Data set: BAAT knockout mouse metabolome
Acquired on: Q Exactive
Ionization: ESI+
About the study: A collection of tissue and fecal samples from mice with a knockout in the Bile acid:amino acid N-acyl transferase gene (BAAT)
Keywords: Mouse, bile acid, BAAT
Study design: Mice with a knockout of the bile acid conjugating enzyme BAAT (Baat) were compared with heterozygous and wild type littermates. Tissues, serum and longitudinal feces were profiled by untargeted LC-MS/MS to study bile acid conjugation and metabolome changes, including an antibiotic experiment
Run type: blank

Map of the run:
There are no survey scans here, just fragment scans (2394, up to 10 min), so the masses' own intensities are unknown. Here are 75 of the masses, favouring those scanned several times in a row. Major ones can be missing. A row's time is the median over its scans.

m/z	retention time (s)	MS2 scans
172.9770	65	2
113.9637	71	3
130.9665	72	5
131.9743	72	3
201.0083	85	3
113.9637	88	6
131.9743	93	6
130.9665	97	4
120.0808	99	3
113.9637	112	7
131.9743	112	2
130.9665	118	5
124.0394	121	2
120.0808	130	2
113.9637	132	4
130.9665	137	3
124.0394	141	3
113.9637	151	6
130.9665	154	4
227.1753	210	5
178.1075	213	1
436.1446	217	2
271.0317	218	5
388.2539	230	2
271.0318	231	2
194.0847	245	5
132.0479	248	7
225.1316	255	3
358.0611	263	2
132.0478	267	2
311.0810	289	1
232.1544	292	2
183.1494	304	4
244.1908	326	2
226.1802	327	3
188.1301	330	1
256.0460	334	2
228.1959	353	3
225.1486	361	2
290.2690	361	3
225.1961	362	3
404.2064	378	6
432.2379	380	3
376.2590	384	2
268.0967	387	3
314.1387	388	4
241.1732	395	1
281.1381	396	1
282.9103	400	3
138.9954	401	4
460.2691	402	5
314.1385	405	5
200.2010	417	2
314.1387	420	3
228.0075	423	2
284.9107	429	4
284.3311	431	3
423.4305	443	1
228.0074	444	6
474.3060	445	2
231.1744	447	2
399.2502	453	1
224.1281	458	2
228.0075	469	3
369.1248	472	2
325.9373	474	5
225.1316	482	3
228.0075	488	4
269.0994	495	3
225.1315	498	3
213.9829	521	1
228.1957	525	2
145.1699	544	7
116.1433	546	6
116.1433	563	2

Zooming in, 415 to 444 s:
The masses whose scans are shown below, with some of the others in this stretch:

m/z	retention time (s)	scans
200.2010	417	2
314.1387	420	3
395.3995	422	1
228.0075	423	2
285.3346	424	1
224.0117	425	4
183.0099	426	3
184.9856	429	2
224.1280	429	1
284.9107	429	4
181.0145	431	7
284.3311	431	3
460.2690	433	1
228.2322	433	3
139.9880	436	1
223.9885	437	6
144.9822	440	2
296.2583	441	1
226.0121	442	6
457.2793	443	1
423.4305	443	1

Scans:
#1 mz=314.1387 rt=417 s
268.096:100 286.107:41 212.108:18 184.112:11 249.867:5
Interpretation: Likely Coumarin 314, CCOC(=O)c1cc2cc3c4c(c2oc1=O)CCCN4CCC3 (C18H19NO4, [M+H]+). Confidence 0.90.
Candidates for C18H19NO4 [M+H]+, with the chance of each: 0.90 Coumarin 314, CCOC(=O)c1cc2cc3c4c(c2oc1=O)CCCN4CCC3; 0.10 not listed
Peak formulas, by exact mass: 184.112: C13H14N+; 212.108: C14H14NO+; 268.096: C16H14NO3+ (loss of C2H6O); 286.107: C16H16NO4+ (loss of C2H4)

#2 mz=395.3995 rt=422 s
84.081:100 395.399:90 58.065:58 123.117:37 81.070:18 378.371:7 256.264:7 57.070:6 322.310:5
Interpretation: Likely N-(2,2,6,6-tetramethylpiperidin-4-yl)hexadecanamide, CCCCCCCCCCCCCCCC(=O)NC1CC(C)(C)NC(C)(C)C1 or a close isomer (C25H50N2O, [M+H]+). Confidence 0.71. Likely class: Fatty Acyls.
Peak formulas, by exact mass: 57.070: C4H9+; 58.065: C3H8N+; 81.070: C6H9+; 84.081: C5H10N+; 123.117: C9H15+; 256.264: C16H34NO+; 322.310: C21H40NO+ (loss of C4H11N); 395.399: C25H51N2O+ precursor

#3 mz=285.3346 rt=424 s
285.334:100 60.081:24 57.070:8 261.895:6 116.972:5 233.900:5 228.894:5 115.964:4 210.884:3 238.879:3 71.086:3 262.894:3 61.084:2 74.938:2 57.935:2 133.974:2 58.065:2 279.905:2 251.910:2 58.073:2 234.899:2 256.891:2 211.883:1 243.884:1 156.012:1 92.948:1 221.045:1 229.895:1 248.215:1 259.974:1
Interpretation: The ion is C19H42N+. The selected precursor is its M+1 isotope peak.

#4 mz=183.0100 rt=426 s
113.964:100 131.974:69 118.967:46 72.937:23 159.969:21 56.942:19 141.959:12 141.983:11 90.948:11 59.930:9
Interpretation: Reads as inorganic or metal-containing ion. Confidence 0.80.

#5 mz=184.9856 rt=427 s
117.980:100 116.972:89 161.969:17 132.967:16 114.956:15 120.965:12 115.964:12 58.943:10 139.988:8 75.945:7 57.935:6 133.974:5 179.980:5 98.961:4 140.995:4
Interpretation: Reads as inorganic or metal-containing ion. Confidence 0.80.

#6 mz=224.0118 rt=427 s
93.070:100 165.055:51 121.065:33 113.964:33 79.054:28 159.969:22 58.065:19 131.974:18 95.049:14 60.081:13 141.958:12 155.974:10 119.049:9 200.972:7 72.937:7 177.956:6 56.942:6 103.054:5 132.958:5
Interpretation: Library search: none. No formula scored well.

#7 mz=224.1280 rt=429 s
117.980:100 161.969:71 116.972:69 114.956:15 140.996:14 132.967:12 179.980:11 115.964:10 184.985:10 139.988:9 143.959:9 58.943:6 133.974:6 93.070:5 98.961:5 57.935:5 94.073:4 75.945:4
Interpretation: Reads as inorganic or metal-containing ion. Confidence 0.80.

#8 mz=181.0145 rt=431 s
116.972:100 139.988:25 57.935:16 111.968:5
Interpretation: Reads as inorganic or metal-containing ion. Confidence 0.80.

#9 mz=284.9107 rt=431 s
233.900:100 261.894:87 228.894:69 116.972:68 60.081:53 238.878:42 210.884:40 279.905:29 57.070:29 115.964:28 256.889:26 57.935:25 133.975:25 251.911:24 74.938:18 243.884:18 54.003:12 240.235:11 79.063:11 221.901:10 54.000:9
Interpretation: Reads as inorganic or metal-containing ion. Confidence 0.80.

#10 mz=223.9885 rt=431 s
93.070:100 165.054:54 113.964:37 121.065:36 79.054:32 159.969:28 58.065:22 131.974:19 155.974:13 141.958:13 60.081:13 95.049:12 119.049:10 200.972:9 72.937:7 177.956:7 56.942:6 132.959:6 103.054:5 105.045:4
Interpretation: Reads as inorganic or metal-containing ion. A better scan would help confirm this. Confidence 0.78.

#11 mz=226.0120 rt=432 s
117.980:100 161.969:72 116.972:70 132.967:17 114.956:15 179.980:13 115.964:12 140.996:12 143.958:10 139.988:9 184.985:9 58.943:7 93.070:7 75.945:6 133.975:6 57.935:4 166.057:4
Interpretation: Reads as inorganic or metal-containing ion. Confidence 0.80.

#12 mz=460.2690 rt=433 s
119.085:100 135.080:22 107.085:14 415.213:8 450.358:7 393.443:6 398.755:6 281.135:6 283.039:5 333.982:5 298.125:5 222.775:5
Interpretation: Tentative composition C26H38NO6+. A better scan would help confirm this. Confidence 0.82.
Peak formulas, by exact mass: 107.085: C8H11+; 119.085: C9H11+; 135.080: C9H11O+; 415.213: C24H31O6+ (loss of C2H7N)

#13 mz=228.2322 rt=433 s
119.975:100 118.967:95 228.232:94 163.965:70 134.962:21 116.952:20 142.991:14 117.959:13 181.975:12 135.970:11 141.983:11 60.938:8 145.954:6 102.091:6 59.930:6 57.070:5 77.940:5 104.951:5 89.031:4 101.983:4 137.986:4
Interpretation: Reads as inorganic or metal-containing ion. Confidence 0.80.

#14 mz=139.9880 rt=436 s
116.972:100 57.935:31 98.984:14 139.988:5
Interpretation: Reads as inorganic or metal-containing ion. Confidence 0.80.

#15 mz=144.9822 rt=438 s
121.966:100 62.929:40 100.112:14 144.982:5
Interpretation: Reads as inorganic or metal-containing ion. A better scan would help confirm this. Confidence 0.78.

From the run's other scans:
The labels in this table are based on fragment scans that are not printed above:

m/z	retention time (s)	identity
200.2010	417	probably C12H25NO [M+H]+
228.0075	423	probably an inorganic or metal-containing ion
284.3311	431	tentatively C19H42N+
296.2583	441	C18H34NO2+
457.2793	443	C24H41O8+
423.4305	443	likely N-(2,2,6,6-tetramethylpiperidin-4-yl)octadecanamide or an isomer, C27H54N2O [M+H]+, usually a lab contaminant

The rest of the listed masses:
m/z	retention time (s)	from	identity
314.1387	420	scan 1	likely Coumarin 314, C18H19NO4 [M+H]+, usually a lab contaminant
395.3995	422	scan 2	likely N-(2,2,6,6-tetramethylpiperidin-4-yl)hexadecanamide or an isomer, C25H50N2O [M+H]+, usually a lab contaminant
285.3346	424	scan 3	perhaps an isotope peak of C19H42N+
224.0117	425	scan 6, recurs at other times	unlabelled (perhaps background, or a peak's tail)
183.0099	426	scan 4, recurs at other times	probably an inorganic or metal-containing ion (perhaps background, or a peak's tail)
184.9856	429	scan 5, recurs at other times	probably an inorganic or metal-containing ion (perhaps background, or a peak's tail)
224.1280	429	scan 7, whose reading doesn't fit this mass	unlabelled
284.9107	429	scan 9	probably an inorganic or metal-containing ion
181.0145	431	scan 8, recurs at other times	probably an inorganic or metal-containing ion (perhaps background, or a peak's tail)
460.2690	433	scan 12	tentatively C26H38NO6+
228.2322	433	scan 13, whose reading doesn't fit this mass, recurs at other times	unlabelled (perhaps background, or a peak's tail)
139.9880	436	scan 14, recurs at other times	probably an inorganic or metal-containing ion (perhaps background, or a peak's tail)
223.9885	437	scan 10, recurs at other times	probably an inorganic or metal-containing ion (perhaps background, or a peak's tail)
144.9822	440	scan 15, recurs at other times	probably an inorganic or metal-containing ion (perhaps background, or a peak's tail)
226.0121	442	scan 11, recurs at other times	probably an inorganic or metal-containing ion (perhaps background, or a peak's tail)